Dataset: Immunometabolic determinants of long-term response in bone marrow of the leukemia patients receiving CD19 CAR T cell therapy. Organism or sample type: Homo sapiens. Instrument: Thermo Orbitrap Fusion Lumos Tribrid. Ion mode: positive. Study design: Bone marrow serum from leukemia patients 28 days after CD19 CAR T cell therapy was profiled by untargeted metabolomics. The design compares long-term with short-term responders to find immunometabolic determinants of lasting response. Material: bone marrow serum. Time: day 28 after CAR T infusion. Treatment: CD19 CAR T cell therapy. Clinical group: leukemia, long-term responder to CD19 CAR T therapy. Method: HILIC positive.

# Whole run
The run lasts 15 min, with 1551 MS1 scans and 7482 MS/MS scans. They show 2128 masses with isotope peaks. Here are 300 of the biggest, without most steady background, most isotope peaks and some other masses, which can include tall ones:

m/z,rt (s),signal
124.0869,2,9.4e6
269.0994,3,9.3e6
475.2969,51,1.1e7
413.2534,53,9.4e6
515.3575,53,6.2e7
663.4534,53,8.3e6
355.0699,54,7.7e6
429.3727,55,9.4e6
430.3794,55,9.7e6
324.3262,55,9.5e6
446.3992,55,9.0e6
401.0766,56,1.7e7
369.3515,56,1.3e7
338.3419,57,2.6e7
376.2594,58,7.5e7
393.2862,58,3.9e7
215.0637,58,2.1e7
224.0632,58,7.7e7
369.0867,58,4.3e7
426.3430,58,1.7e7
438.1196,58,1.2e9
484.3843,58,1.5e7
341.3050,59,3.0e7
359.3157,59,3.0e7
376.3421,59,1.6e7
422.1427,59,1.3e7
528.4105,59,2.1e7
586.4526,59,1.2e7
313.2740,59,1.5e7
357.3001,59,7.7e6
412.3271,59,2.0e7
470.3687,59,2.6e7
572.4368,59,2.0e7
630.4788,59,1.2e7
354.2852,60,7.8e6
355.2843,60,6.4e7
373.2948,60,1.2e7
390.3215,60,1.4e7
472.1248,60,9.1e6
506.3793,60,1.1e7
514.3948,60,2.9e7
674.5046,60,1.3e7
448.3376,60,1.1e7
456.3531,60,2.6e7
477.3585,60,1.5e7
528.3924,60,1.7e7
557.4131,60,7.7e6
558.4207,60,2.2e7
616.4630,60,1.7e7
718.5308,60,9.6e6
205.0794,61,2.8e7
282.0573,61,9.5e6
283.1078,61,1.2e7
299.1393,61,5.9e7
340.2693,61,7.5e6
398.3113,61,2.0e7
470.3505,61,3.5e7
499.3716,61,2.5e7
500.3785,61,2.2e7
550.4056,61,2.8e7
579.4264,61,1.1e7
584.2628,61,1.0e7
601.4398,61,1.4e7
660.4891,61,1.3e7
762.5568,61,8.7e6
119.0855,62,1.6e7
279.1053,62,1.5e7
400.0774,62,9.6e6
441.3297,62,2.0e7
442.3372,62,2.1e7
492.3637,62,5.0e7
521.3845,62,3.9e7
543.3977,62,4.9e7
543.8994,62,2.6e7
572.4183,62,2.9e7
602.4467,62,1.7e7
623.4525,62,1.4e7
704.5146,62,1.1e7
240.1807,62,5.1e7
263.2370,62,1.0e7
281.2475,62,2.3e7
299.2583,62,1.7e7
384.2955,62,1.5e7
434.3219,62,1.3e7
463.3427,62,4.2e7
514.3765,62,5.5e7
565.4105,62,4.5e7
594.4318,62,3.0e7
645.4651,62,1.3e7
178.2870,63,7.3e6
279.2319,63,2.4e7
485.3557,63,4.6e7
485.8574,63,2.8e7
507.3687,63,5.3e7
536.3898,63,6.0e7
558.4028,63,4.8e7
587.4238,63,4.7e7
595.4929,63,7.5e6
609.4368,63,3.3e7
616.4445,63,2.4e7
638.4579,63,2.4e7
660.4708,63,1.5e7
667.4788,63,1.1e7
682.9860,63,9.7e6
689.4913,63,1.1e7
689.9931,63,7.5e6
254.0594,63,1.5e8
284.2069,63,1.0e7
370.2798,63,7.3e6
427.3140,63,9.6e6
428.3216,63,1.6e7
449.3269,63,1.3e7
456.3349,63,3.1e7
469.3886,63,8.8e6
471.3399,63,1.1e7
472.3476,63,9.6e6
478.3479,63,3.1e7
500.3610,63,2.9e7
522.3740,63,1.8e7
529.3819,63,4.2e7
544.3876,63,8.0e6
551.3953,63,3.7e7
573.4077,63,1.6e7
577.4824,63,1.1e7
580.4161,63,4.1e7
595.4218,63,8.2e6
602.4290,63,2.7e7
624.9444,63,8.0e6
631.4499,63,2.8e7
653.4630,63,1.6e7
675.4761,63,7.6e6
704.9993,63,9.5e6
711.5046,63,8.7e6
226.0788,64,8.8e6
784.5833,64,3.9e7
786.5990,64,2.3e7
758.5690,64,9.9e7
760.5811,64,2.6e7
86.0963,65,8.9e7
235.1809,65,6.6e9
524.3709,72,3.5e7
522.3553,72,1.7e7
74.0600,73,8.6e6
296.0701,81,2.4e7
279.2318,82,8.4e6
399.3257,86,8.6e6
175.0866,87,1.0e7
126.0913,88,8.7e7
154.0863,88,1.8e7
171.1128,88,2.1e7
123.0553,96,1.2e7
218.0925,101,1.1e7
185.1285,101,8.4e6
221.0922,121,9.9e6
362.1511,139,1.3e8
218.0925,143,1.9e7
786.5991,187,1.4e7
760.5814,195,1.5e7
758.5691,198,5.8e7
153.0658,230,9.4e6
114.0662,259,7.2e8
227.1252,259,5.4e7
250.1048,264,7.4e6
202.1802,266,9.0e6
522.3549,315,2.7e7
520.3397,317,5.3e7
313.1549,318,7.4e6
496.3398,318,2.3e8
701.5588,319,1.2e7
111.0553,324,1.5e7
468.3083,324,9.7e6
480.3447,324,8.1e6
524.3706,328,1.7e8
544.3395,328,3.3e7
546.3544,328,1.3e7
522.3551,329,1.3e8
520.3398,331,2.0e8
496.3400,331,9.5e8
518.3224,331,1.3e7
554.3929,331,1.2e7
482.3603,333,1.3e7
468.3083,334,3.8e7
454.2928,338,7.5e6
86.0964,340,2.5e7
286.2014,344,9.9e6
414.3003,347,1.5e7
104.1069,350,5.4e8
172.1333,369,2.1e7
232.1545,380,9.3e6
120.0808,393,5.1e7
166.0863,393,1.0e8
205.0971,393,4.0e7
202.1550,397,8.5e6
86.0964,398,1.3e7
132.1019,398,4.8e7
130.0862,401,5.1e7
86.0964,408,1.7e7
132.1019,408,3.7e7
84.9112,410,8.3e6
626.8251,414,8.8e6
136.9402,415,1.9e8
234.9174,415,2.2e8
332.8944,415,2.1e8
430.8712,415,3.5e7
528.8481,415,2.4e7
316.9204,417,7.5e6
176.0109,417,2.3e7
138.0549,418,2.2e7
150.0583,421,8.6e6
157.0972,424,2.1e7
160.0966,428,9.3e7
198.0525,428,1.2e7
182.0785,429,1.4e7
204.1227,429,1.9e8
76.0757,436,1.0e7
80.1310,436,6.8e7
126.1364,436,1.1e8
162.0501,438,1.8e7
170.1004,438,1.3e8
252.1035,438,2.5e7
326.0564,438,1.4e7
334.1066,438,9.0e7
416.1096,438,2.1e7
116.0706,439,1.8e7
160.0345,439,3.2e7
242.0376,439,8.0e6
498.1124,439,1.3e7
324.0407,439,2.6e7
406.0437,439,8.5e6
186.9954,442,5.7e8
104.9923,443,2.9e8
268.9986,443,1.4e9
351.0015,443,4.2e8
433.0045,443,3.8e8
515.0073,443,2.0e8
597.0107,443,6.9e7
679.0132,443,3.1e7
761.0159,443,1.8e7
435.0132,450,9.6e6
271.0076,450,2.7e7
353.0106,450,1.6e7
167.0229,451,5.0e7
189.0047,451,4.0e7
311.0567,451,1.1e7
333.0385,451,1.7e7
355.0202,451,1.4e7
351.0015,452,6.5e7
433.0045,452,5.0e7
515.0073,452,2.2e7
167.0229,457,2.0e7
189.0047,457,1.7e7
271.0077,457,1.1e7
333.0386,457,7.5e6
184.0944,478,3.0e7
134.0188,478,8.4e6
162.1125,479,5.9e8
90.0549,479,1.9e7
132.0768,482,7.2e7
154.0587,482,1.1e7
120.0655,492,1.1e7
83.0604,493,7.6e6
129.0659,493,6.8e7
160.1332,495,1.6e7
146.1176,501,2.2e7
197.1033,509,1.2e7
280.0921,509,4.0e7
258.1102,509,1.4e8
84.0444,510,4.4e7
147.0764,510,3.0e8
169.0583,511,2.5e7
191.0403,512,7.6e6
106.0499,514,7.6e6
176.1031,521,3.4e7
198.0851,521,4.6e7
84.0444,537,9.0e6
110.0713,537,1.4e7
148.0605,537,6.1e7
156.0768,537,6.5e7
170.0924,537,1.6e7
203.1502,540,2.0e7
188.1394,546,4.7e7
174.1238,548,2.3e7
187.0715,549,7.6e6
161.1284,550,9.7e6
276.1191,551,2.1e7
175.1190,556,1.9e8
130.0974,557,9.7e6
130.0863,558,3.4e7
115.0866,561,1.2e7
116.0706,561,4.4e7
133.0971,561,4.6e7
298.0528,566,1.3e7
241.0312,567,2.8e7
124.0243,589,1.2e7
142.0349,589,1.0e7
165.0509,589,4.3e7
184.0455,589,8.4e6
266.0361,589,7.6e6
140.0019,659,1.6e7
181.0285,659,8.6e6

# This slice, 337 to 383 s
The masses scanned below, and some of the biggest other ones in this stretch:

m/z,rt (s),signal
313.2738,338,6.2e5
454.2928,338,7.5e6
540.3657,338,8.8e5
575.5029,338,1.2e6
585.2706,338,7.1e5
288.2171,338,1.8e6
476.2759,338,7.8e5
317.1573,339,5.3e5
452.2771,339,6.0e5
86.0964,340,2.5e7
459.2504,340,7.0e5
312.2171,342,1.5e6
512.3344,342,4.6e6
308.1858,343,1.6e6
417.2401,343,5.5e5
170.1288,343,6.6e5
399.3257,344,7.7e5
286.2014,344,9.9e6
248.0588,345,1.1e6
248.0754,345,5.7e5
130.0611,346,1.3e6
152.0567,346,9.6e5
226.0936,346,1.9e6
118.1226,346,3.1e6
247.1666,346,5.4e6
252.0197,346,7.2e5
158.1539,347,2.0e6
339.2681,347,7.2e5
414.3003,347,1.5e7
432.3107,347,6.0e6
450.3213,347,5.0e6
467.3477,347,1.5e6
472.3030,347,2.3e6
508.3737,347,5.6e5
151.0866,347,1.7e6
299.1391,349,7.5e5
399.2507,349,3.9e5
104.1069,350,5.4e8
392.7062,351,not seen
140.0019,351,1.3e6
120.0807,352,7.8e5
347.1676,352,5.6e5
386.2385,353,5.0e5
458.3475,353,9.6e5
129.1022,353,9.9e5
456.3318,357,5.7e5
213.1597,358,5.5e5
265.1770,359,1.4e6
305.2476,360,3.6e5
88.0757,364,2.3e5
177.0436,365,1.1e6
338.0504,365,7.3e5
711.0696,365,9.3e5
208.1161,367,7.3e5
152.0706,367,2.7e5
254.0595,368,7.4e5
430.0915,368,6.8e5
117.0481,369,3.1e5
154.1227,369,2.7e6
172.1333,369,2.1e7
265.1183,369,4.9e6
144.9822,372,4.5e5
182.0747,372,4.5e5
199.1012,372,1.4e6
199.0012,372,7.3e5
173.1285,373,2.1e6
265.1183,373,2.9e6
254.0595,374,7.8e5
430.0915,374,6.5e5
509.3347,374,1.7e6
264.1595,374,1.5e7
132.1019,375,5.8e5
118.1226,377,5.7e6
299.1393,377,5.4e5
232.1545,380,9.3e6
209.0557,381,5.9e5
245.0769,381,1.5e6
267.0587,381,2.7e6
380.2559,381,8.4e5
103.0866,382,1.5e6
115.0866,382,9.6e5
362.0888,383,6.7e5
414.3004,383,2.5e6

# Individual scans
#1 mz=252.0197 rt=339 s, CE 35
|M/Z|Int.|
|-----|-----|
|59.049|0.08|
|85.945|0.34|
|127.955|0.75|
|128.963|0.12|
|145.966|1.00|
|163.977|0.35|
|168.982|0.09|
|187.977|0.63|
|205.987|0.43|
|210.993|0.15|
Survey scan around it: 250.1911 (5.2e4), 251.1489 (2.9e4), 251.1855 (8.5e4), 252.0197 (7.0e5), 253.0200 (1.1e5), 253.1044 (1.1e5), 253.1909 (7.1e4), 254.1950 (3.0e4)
Likely inorganic or metal-containing ion.

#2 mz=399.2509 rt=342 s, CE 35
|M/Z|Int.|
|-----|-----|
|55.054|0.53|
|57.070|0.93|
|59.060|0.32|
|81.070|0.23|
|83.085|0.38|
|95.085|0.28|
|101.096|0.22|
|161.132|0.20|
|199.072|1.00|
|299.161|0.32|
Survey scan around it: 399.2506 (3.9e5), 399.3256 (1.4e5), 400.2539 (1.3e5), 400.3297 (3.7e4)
[M+H]+ of C18H39O7P; probably Tri(butoxyethyl)phosphate, CCCCOCCOP(=O)(OCCOCCCC)OCCOCCCC or a near isomer.
Peaks:
  55.054 C4H7+
  57.070 C4H9+
  81.070 C6H9+
  83.085 C6H11+
  95.085 C7H11+
  101.096 C6H13O+
  161.132 C12H17+
  199.072 C6H16O5P+
  299.161 C12H28O6P+
Ranked candidates for C18H39O7P [M+H]+:
  Tri(butoxyethyl)phosphate, CCCCOCCOP(=O)(OCCOCCCC)OCCOCCCC, p=0.33
  tris[2-(2-methylpropoxy)ethyl] phosphate, CC(C)COCCOP(=O)(OCCOCC(C)C)OCCOCC(C)C, p=0.03
  tris(2-butan-2-yloxyethyl) phosphate, CCC(C)OCCOP(=O)(OCCOC(C)CC)OCCOC(C)CC, p=0.03
  other, p=0.61

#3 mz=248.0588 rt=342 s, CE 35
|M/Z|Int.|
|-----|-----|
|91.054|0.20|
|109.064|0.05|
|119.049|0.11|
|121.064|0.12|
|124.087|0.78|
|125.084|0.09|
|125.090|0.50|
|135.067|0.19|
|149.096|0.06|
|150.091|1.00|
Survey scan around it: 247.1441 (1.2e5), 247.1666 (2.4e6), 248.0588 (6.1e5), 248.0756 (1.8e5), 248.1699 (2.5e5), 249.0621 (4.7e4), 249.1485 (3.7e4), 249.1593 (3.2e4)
Tentatively Phenylephrine 3-O-sulfate, CNCC(O)c1cccc(OS(=O)(=O)O)c1 or a related isomer (C9H13NO5S, [M+H]+).
Peaks:
  91.054 C7H7+
  109.064 C7H9O+
  119.049 C8H7O+
  121.064 C8H9O+
  135.067 C8H9NO+•
  150.091 C9H12NO+ (H2O4S lost)
Ranked candidates for C9H13NO5S [M+H]+:
  Phenylephrine 3-O-sulfate, CNCC(O)c1cccc(OS(=O)(=O)O)c1, p=0.18
  CNCC(OS(=O)(=O)O)c1cccc(O)c1, p=0.03
  other, p=0.79

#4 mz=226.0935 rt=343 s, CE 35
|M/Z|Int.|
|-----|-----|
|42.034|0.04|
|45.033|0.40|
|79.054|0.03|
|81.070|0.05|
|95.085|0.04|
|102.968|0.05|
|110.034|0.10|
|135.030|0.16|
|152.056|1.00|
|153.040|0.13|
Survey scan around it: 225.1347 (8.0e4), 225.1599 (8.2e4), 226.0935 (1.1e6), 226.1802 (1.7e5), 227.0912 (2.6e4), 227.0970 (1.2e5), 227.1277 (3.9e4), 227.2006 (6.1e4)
Tentatively Acyclovir, Nc1nc(O)c2ncn(COCCO)c2n1 or a related isomer (C8H11N5O3, [M+H]+). Likely class: Imidazopyrimidines.
Peaks:
  42.034 C2H4N+
  45.033 C2H5O+
  110.034 C4H4N3O+
  135.030 C5H3N4O+ (C3H9NO2 lost)
  152.056 C5H6N5O+ (C3H6O2 lost)
  153.040 C5H5N4O2+ (C3H7NO lost)
Ranked candidates for C8H11N5O3 [M+H]+:
  Acyclovir, Nc1nc(O)c2ncn(COCCO)c2n1, p=0.32
  2-amino-7-(2-hydroxyethoxymethyl)-1H-purin-6-one, Nc1nc2ncn(COCCO)c2c(=O)[nH]1, p=0.05
  Nc1nc2nn(COCCO)cc2c(=O)[nH]1, p=0.05
  6-amino-7-(2-hydroxyethoxymethyl)-1H-purin-2-one, Nc1[nH]c(=O)nc2ncn(COCCO)c12, p=0.05
  2-amino-9-[2-(hydroxymethoxy)ethyl]-1H-purin-6-one, Nc1nc2c(ncn2CCOCO)c(=O)[nH]1, p=0.04
  other, p=0.49

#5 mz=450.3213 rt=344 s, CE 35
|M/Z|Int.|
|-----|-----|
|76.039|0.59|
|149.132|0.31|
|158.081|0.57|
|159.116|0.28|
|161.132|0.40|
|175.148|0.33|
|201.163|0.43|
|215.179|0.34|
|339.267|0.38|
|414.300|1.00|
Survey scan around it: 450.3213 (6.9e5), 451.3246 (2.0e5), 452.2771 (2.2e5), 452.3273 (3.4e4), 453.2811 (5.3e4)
C26H43NO5, seen as [M+H]+. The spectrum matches Glycoursodeoxycholic acid, CC(CCC(=O)NCC(=O)O)C1CCC2C3C(O)CC4CC(O)CCC4(C)C3CCC12C (MSI level 2). Belongs to Steroids and steroid derivatives.
Peaks:
  76.039 C2H6NO2+
  149.132 C11H17+
  158.081 C7H12NO3+ (piece *C(C)CCC(=O)NCC(=O)O)
  159.116 C12H15+
  161.132 C12H17+
  175.148 C13H19+
  201.163 C15H21+
  215.179 C16H23+
  339.267 C24H35O+
  414.300 C26H40NO3+ (2 H2O lost)

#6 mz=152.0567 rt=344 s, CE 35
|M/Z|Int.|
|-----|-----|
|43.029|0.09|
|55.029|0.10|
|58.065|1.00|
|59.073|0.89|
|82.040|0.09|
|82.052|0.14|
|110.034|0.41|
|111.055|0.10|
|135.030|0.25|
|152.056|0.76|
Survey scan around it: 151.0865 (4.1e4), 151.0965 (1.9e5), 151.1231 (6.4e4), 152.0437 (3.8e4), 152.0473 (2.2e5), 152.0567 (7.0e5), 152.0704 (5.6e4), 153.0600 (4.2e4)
Comes out with scan 4, which has this ion among its fragments, so it may be a piece formed before the scan. Going by this scan only: Losses from the precursor: NH3 to 135.030. Fragments with one fitting formula: 135.030 C5H3N4O+, 111.055 C5H7N2O+, 110.034 C4H4N3O+, 82.040 C3H4N3+, 58.065 C3H8N+, 55.029 C2H3N2+.

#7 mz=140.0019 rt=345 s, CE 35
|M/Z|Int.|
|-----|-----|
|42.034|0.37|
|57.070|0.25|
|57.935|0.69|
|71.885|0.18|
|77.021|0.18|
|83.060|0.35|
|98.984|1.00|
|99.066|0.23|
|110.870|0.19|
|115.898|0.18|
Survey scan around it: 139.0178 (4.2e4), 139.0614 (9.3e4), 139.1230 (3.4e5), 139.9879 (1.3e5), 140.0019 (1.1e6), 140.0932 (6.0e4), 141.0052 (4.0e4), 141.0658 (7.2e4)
Likely inorganic or metal-containing ion. This scan alone may not settle the call.

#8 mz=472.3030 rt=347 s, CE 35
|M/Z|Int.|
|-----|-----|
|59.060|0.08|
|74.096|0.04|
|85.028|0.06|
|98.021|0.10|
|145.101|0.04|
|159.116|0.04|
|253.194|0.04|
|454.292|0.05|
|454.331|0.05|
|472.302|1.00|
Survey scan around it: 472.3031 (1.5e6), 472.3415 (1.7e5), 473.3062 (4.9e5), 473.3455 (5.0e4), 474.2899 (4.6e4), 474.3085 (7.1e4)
Elutes with scan 5, and together they fit one molecule, C26H43NO5, as [M+H]+ there and [M+Na]+ here. [M+Na]+ of C26H43NO5; probably Glycoursodeoxycholic acid, CC(CCC(=O)NCC(=O)O)C1CCC2C3C(O)CC4CC(O)CCC4(C)C3CCC12C or a near isomer. Likely class: Steroids and steroid derivatives. This ion alone may not settle the call.
Peaks:
  74.096 C4H12N+
  85.028 C4H5O2+
  98.021 C2H5NNaO2+
  145.101 C11H13+
  159.116 C12H15+
  253.194 C19H25+
  454.292 C26H41NNaO4+ (H2O lost)
  472.302 precursor

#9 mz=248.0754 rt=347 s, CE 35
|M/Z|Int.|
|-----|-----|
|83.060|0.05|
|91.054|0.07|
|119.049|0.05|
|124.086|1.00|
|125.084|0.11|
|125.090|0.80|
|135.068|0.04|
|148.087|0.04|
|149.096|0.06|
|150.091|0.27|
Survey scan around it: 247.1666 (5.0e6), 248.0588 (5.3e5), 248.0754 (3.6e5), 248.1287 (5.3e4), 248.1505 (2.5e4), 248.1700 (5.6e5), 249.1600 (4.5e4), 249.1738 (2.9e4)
Appears at about the same time as scan 4, and the two masses fit one molecule, C8H11N5O3, as [M+H]+ there and [M+Na]+ here. Tentatively Acyclovir, Nc1nc(O)c2ncn(COCCO)c2n1 (C8H11N5O3, [M+Na]+). The spectrum may be mixed.
Peaks:
  83.060 C4H7N2+
  124.086 C6H10N3+
Ranked candidates for C8H11N5O3 [M+Na]+:
  Acyclovir, Nc1nc(O)c2ncn(COCCO)c2n1, p=0.66
  other, p=0.34

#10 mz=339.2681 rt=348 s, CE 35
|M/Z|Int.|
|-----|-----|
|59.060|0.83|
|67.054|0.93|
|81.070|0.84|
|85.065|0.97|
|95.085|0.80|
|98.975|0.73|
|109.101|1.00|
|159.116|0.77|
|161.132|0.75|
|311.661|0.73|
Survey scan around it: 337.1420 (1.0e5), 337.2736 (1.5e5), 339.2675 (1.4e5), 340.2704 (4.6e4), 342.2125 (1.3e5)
Elutes with scan 5, which has this ion among its fragments, so it may be a piece formed before the scan. From this scan alone: Tentative composition C24H35O+. Possibly formed in the source.
Peaks:
  67.054 C5H7+
  81.070 C6H9+
  85.065 C5H9O+
  95.085 C7H11+
  109.101 C8H13+
  159.116 C12H15+
  161.132 C12H17+

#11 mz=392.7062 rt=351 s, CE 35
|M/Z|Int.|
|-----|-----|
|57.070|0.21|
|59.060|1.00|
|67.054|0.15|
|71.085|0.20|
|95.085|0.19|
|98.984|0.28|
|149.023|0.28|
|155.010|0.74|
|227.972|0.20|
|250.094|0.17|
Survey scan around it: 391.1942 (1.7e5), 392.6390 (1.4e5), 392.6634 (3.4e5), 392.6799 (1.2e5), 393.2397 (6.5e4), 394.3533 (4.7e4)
Fragments with one fitting formula: 95.085 C7H11+, 71.085 C5H11+, 67.054 C5H7+, 59.060 C2H7N2+, 57.070 C4H9+.

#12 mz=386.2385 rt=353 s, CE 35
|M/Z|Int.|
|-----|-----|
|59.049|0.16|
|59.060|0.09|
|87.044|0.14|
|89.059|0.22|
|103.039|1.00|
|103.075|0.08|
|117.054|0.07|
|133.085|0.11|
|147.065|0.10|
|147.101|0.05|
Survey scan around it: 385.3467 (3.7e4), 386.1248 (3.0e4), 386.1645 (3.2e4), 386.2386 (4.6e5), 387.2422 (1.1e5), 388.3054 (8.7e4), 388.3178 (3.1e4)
Ion C16H36NO9+, likely [M+NH4]+ of C16H32O9; structure open. Likely class: Carboxylic acids and derivatives.
Peaks:
  59.049 C3H7O+
  87.044 C4H7O2+
  89.059 C4H9O2+
  103.039 C4H7O3+
  103.075 C5H11O2+
  117.054 C5H9O3+
  133.085 C6H13O3+
  147.065 C6H11O4+
  147.101 C7H15O3+
Ranked candidates for C16H32O9 [M+NH4]+:
  COCCOCCOCCOCCOCCOCCOCC(=O)OC, p=0.50
  COCCOCCOCCOCCOCCOCCOCCC(=O)O, p=0.08
  other, p=0.42

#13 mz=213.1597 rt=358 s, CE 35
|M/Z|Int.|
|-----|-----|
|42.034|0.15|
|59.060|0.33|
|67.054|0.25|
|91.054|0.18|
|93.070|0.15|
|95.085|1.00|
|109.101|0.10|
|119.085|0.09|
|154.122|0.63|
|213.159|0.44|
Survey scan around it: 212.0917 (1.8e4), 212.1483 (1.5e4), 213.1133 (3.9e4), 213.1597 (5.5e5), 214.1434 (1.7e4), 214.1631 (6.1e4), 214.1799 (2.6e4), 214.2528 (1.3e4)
Composition C11H21N2O2+; not identified further.
Peaks:
  42.034 C2H4N+
  59.060 C2H7N2+
  67.054 C5H7+
  91.054 C7H7+
  93.070 C7H9+
  95.085 C7H11+
  109.101 C8H13+
  119.085 C9H11+
  154.122 C9H16NO+ (C2H5NO lost)
  213.159 precursor

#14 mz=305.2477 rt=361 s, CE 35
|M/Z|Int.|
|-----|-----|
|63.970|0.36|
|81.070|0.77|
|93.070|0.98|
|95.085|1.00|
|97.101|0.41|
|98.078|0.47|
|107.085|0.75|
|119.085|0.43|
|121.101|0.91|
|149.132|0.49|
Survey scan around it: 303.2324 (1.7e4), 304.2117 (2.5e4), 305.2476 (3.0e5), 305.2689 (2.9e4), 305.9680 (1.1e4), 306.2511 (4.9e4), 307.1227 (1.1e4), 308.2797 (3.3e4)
Composition C20H33O2+; not identified further.
Peaks:
  81.070 C6H9+
  93.070 C7H9+
  95.085 C7H11+
  97.101 C7H13+
  107.085 C8H11+
  119.085 C9H11+
  121.101 C9H13+
  149.132 C11H17+
Ranked candidates for C20H32O2 [M+H]+:
  Methandriol, CC12CCC(O)CC1=CCC1C2CCC2(C)C1CCC2(C)O, p=0.09
  other, p=0.91

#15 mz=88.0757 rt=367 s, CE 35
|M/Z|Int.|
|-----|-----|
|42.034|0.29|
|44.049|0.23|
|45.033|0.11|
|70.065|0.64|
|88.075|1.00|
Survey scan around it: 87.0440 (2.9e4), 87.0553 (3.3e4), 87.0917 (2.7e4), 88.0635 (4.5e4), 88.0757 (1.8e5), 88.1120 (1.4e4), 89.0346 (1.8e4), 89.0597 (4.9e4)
Ion C4H10NO+, likely [M+H]+ of C4H9NO; structure open.
Peaks:
  42.034 C2H4N+ (C2H6O lost)
  44.049 C2H6N+ (C2H4O lost)
  45.033 C2H5O+ (C2H5N lost)
  70.065 C4H8N+ (H2O lost)
  88.075 precursor
Ranked candidates:
  2-(1-Aziridinyl)ethanol, OCCN1CC1 as [M+H]+, p=0.27
  2-(ethylideneamino)ethanol, CC=NCCO as [M+H]+, p=0.04
  Diethanolamine, OCCNCCO as [M+H-H2O]+, p=0.04
  Morpholine, C1COCCN1 as [M+H]+, p=0.04
  other, p=0.61

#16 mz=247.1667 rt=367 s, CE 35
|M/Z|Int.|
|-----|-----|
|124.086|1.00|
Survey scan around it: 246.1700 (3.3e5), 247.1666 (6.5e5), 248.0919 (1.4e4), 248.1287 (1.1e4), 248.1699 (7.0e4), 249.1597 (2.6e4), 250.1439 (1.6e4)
Tentative composition C12H19N6+.
Peaks:
  124.086 C6H10N3+

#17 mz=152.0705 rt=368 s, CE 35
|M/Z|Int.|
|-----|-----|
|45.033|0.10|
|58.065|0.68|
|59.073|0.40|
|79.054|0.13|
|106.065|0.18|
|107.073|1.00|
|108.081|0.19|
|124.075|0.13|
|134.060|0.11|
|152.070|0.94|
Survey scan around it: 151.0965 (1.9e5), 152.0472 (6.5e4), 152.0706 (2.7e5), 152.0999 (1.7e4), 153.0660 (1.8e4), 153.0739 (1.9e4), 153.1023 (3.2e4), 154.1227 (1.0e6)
Ion C8H10NO2+, likely [M+H]+ of C8H9NO2; structure open. Likely class: Pyridines and derivatives.
Peaks:
  45.033 C2H5O+
  79.054 C6H7+ (C2H3NO2 lost)
  106.065 C7H8N+ (CH2O2 lost)
  107.073 C7H9N+•
  108.081 C7H10N+ (CO2 lost)
  124.075 C7H10NO+ (CO lost)
  134.060 C8H8NO+ (H2O lost)
  152.070 precursor

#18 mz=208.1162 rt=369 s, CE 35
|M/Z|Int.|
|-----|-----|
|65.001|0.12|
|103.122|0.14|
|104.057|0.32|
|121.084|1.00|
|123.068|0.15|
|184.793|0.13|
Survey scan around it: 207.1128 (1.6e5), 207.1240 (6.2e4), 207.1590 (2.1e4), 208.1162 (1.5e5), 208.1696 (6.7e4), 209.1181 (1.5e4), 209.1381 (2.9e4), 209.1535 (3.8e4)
Composition C11H15N2O2+; not identified further. What was isolated is the M+1 isotope of that ion.

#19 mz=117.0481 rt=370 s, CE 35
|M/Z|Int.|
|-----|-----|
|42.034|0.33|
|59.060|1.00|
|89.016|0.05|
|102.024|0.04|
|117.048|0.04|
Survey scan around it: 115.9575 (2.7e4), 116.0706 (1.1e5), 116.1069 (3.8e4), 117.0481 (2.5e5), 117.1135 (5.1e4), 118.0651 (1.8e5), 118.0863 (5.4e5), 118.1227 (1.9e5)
Composition C4H9N2S+; not identified further.
Peaks:
  42.034 C2H4N+ (C2H5NS lost)
  59.060 C2H7N2+ (C2H2S lost)
  89.016 C2H5N2S+ (C2H4 lost)
  117.048 precursor

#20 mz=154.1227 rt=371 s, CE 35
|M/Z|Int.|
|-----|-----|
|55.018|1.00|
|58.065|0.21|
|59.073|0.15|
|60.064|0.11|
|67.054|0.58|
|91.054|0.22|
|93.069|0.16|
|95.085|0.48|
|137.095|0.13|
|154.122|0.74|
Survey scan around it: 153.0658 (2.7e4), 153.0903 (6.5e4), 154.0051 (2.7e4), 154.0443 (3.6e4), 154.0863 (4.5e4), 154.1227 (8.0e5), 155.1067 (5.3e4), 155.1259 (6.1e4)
Composition C9H16NO+; not identified further. Likely class: Carboxylic acids and derivatives.
Peaks:
  55.018 C3H3O+ (C6H13N lost)
  58.065 C3H8N+ (C6H8O lost)
  67.054 C5H7+ (C4H9NO lost)
  91.054 C7H7+
  93.069 C7H9+ (C2H7NO lost)
  95.085 C7H11+ (C2H5NO lost)
  137.095 C9H13O+ (NH3 lost)
  154.122 precursor

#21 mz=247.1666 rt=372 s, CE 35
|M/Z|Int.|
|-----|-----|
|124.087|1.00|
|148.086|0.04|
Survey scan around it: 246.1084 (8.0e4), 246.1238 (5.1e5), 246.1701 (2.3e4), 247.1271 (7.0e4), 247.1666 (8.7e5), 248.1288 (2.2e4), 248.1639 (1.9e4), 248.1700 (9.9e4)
Tentative composition C12H19N6+.
Peaks:
  124.087 C6H10N3+

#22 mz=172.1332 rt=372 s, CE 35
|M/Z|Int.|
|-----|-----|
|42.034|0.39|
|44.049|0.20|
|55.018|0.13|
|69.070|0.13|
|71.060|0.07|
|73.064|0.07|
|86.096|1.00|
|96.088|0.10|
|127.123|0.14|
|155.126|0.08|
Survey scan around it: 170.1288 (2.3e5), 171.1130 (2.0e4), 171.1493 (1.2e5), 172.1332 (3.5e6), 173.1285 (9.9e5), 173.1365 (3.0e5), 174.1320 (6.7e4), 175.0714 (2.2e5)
Ion C9H18NO2+, likely [M+H]+ of C9H17NO2; structure open.
Peaks:
  42.034 C2H4N+
  44.049 C2H6N+
  55.018 C3H3O+
  69.070 C5H9+
  73.064 C4H9O+ (C5H9NO lost)
  86.096 C5H12N+ (C4H6O2 lost)
Ranked candidates for C9H17NO2 [M+H]+:
  4-methyl-2-(prop-1-en-2-ylamino)pentanoic acid, C=C(C)NC(CC(C)C)C(=O)O, p=0.12
  other, p=0.88

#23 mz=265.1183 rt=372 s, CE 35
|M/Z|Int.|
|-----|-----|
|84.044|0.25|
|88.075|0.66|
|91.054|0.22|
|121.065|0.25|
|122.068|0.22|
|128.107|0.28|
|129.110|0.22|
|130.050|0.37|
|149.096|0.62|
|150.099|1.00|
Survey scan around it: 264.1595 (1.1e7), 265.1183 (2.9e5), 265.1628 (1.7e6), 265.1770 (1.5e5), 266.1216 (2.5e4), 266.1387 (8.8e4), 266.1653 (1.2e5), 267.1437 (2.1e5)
Composition C13H17N2O4+; not identified further. Likely class: Carboxylic acids and derivatives. The spectrum may be mixed.
Peaks:
  84.044 C4H6NO+
  88.075 C4H10NO+
  91.054 C7H7+
  121.065 C8H9O+
  128.107 C7H14NO+
  130.050 C5H8NO3+
  149.096 C10H13O+

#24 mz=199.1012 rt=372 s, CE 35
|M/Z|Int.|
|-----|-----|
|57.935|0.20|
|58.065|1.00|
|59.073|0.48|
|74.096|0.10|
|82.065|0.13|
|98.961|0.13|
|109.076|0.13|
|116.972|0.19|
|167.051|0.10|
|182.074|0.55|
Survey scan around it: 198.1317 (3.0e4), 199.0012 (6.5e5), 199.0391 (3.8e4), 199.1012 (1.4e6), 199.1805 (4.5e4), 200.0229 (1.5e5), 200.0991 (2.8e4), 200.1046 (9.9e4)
Composition C8H15N4S+; not identified further. This ion alone may not settle the call.
Peaks:
  58.065 C3H8N+
  74.096 C4H12N+
  82.065 C5H8N+
  109.076 C6H9N2+ (C2H6N2S lost)
  182.074 C8H12N3S+ (NH3 lost)

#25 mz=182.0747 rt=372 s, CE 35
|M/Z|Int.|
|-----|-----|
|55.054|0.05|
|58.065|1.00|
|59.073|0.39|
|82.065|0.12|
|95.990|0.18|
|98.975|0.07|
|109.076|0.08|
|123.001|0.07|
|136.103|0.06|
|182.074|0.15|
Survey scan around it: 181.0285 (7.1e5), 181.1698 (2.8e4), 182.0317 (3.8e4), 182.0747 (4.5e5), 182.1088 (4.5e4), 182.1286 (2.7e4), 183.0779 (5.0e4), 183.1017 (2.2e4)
Composition C8H12N3S+; not identified further.
Peaks:
  55.054 C4H7+
  58.065 C3H8N+
  82.065 C5H8N+
  95.990 C4H2NS+ (C4H10N2 lost)
  109.076 C6H9N2+ (C2H3NS lost)
  123.001 C5H3N2S+ (C3H9N lost)
  182.074 precursor

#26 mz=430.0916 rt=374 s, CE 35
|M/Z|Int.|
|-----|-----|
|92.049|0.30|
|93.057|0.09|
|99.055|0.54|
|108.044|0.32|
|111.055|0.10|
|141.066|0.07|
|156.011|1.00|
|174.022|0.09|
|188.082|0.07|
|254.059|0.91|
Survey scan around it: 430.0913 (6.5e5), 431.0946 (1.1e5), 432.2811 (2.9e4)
[M+H]+ of C16H19N3O9S, probably Cc1cc(N(C2OC(C(=O)O)C(O)C(O)C2O)S(=O)(=O)c2ccc(N)cc2)no1. Likely class: Organooxygen compounds.
Peaks:
  92.049 C6H6N+ (piece *c1ccc(N)cc1)
  99.055 C4H7N2O+
  108.044 C6H6NO+
  111.055 C5H7N2O+
  141.066 C6H9N2O2+
  156.011 C6H6NO2S+ (piece *S(=O)(=O)c1ccc(N)cc1)
  174.022 C6H8NO3S+
  188.082 C10H10N3O+
  254.059 C10H12N3O3S+ (piece *N(c1cc(C)on1)S(=O)(=O)c1ccc(N)cc1)
Ranked candidates for C16H19N3O9S [M+H]+:
  Cc1cc(N(C2OC(C(=O)O)C(O)C(O)C2O)S(=O)(=O)c2ccc(N)cc2)no1, p=0.72
  Cc1cc(N(C(=O)C2OC(O)C(O)C(O)C2O)S(=O)(=O)c2ccc(N)cc2)no1, p=0.04
  other, p=0.24

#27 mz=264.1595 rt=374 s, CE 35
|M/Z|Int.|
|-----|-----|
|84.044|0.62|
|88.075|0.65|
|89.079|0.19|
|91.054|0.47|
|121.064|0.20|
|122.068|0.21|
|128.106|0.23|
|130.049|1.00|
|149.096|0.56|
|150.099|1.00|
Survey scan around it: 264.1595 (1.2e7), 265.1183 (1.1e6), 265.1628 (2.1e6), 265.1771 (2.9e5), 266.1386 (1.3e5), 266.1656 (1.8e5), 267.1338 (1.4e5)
Composition C15H22NO3+; not identified further.
Peaks:
  84.044 C4H6NO+
  88.075 C4H10NO+
  91.054 C7H7+
  121.064 C8H9O+
  128.106 C7H14NO+
  130.049 C5H8NO3+
  149.096 C10H13O+

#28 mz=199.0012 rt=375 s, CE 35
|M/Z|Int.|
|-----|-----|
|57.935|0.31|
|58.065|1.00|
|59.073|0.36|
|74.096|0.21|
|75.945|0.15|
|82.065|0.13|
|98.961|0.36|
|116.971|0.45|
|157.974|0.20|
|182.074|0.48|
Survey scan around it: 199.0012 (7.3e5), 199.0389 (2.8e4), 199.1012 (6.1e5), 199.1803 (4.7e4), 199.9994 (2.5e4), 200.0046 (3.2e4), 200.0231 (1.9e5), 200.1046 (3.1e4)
Likely inorganic or metal-containing ion. This scan alone may not settle the call.

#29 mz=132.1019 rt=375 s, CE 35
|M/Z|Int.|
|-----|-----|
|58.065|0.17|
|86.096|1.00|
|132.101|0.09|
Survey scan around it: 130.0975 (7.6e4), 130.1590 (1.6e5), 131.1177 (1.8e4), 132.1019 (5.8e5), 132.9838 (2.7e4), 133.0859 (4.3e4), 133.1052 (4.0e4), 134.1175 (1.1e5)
Ion C6H14NO2+, likely [M+H]+ of C6H13NO2; structure open. Likely class: Carboxylic acids and derivatives.
Peaks:
  58.065 C3H8N+ (C3H6O2 lost)
  86.096 C5H12N+ (CH2O2 lost)
  132.101 precursor
Ranked candidates for C6H13NO2 [M+H]+:
  Isoleucine, CCC(C)C(N)C(=O)O, p=0.10
  other, p=0.90

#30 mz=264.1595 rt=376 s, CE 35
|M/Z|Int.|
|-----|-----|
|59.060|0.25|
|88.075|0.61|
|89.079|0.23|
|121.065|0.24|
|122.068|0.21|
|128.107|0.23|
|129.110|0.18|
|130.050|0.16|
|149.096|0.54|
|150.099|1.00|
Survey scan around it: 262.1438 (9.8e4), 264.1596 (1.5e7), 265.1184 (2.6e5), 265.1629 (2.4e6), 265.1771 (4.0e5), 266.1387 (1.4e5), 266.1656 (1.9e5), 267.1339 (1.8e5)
Ion C15H22NO3+, likely [M+H]+ of C15H21NO3; structure open.
Peaks:
  88.075 C4H10NO+
  121.065 C8H9O+
  128.107 C7H14NO+
  130.050 C5H8NO3+
  149.096 C10H13O+
Ranked candidates for C15H21NO3 [M+H]+:
  1-(4-methoxyphenyl)-2-methyl-2-morpholin-4-ylpropan-1-one, COc1ccc(C(=O)C(C)(C)N2CCOCC2)cc1, p=0.27
  1-(3-methoxyphenyl)-2-methyl-2-morpholin-4-ylpropan-1-one, COc1cccc(C(=O)C(C)(C)N2CCOCC2)c1, p=0.05
  2-(4-methoxyphenyl)-2-methyl-1-morpholin-4-ylpropan-1-one, COc1ccc(C(C)(C)C(=O)N2CCOCC2)cc1, p=0.04
  other, p=0.64

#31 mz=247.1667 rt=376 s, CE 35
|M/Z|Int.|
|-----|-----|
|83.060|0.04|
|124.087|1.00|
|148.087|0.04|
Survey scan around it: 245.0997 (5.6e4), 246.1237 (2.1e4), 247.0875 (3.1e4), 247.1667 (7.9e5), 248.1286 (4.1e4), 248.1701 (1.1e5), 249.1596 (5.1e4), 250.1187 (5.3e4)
Tentative composition C12H19N6+.
Peaks:
  124.087 C6H10N3+

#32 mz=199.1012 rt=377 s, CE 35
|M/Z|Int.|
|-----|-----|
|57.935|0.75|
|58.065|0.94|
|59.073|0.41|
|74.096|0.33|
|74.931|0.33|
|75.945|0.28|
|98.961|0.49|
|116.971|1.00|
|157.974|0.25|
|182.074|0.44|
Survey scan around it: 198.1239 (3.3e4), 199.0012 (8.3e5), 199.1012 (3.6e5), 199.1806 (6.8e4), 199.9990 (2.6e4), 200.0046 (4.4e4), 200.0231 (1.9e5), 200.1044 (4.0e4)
Composition C8H15N4S+; not identified further. This ion alone may not settle the call. Much of the strong signal is not assigned to this ion. The spectrum may be mixed.

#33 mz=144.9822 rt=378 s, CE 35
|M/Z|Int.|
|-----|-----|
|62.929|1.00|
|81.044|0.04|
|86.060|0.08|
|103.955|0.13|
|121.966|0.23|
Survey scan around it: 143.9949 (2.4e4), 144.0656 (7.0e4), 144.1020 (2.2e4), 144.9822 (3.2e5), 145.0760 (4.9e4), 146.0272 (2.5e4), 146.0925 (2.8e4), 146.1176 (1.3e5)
Likely inorganic or metal-containing ion.

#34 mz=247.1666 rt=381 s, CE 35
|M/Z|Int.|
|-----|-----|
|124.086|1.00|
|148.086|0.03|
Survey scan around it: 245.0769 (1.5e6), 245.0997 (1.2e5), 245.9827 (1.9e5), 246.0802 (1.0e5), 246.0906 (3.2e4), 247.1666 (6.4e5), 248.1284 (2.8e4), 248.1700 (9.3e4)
Tentative composition C12H19N6+.
Peaks:
  124.086 C6H10N3+

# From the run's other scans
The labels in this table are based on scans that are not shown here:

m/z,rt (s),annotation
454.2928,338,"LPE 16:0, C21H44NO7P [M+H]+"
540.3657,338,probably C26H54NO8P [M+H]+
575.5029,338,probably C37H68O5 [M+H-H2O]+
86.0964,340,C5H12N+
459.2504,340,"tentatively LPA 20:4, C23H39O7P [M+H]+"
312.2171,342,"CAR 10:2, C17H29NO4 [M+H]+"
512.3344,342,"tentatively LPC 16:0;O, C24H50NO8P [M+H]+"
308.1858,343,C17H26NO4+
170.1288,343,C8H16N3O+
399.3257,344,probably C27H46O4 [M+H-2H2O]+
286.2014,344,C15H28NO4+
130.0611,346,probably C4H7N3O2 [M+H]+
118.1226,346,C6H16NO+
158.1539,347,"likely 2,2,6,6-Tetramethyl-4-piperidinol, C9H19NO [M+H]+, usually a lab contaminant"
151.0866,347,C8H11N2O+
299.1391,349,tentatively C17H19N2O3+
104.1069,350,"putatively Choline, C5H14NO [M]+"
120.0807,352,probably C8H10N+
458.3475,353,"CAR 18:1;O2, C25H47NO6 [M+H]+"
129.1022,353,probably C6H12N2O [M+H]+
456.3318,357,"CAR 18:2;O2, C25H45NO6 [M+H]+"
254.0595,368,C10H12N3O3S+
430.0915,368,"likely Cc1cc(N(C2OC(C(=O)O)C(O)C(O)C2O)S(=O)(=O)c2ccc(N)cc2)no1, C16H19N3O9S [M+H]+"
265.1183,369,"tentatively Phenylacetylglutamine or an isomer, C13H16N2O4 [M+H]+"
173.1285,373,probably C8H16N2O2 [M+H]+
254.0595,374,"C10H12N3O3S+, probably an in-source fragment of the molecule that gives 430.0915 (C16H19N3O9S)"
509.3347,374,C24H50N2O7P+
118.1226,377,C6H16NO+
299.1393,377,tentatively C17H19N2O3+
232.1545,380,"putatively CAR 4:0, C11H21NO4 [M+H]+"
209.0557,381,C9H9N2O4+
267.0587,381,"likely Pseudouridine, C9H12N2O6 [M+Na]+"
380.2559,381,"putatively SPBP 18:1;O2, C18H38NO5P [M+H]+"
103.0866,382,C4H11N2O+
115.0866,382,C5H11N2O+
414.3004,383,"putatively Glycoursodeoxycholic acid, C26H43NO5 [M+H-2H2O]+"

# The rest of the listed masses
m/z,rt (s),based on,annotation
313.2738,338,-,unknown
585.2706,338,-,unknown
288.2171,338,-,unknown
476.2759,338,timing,probably [M+Na]+ of the molecule that gives 454.2928 (LPE 16:0)
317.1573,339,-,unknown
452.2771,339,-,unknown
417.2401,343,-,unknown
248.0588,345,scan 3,"tentatively Phenylephrine 3-O-sulfate or an isomer, C9H13NO5S [M+H]+"
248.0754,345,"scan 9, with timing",probably [M+Na]+ of the molecule that gives 226.0936 (tentatively Acyclovir or an isomer)
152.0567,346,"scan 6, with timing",probably an in-source fragment of the molecule that gives 226.0936 (tentatively Acyclovir or an isomer)
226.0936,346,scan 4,"tentatively Acyclovir or an isomer, C8H11N5O3 [M+H]+"
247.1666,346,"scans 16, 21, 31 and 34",tentatively C12H19N6+
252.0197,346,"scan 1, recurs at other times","probably an inorganic or metal-containing ion (perhaps background, or a peak's tail)"
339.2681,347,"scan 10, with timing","C24H35O+, probably an in-source fragment of the molecule that gives 450.3213 (putatively Glycoursodeoxycholic acid)"
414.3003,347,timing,probably [M+H-2H2O]+ of the molecule that gives 450.3213 (putatively Glycoursodeoxycholic acid)
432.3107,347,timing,probably [M+H-H2O]+ of the molecule that gives 450.3213 (putatively Glycoursodeoxycholic acid)
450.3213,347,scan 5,"putatively Glycoursodeoxycholic acid, C26H43NO5 [M+H]+"
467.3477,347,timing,probably [M+NH4]+ of the molecule that gives 450.3213 (putatively Glycoursodeoxycholic acid)
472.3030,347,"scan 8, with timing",probably [M+Na]+ of the molecule that gives 450.3213 (putatively Glycoursodeoxycholic acid)
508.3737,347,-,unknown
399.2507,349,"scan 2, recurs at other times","likely Tri(butoxyethyl)phosphate or an isomer, C18H39O7P [M+H]+, usually a lab contaminant (perhaps background, or a peak's tail)"
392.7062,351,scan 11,unknown
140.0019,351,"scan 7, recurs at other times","probably an inorganic or metal-containing ion (perhaps background, or a peak's tail)"
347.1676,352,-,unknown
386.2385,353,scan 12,probably C16H32O9 [M+NH4]+
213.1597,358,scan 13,C11H21N2O2+
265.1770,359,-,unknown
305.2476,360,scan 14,C20H33O2+
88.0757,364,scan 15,probably C4H9NO [M+H]+
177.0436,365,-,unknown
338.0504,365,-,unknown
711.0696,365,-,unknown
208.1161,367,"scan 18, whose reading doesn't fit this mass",unknown
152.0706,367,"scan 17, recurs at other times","probably C8H9NO2 [M+H]+ (perhaps background, or a peak's tail)"
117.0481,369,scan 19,C4H9N2S+
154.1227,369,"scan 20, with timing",probably [M+H-H2O]+ of the molecule that gives 172.1333 (C9H17NO2)
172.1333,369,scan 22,probably C9H17NO2 [M+H]+
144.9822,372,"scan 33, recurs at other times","probably an inorganic or metal-containing ion (perhaps background, or a peak's tail)"
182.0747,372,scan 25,C8H12N3S+
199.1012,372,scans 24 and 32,probably C8H15N4S+
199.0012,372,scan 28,probably an inorganic or metal-containing ion
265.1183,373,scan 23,C13H17N2O4+ (the spectrum may be mixed)
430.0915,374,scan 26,"likely Cc1cc(N(C2OC(C(=O)O)C(O)C(O)C2O)S(=O)(=O)c2ccc(N)cc2)no1, C16H19N3O9S [M+H]+"
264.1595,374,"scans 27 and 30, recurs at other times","probably C15H21NO3 [M+H]+ (perhaps background, or a peak's tail)"
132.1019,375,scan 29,probably C6H13NO2 [M+H]+
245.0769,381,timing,probably [M+H]+ of the molecule that gives 267.0587 (likely Pseudouridine)
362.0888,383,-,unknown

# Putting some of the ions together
- At 338 s, 2 masses probably come from one molecule, LPE 16:0 (C21H44NO7P): 454.2928 [M+H]+ and 476.2759 [M+Na]+.
- At 346 s, 3 masses probably come from one molecule, tentatively Acyclovir or an isomer (C8H11N5O3): 226.0936 [M+H]+, 248.0754 [M+Na]+ and 152.0567 fragment.
- At 347 s, 6 masses probably come from one molecule, putatively Glycoursodeoxycholic acid (C26H43NO5): 450.3213 [M+H]+, 472.3030 [M+Na]+, 467.3477 [M+NH4]+, 432.3107 [M+H-H2O]+, 414.3003 [M+H-2H2O]+ and 339.2681 fragment.
- At 369 s, 2 masses probably come from one molecule, C9H17NO2: 172.1333 [M+H]+ and 154.1227 [M+H-H2O]+.
- At 374 s, 2 masses probably come from one molecule, likely Cc1cc(N(C2OC(C(=O)O)C(O)C(O)C2O)S(=O)(=O)c2ccc(N)cc2)no1 (C16H19N3O9S): 430.0915 [M+H]+ and 254.0595 fragment.
- At 381 s, 2 masses probably come from one molecule, likely Pseudouridine (C9H12N2O6): 267.0587 [M+Na]+ and 245.0769 [M+H]+.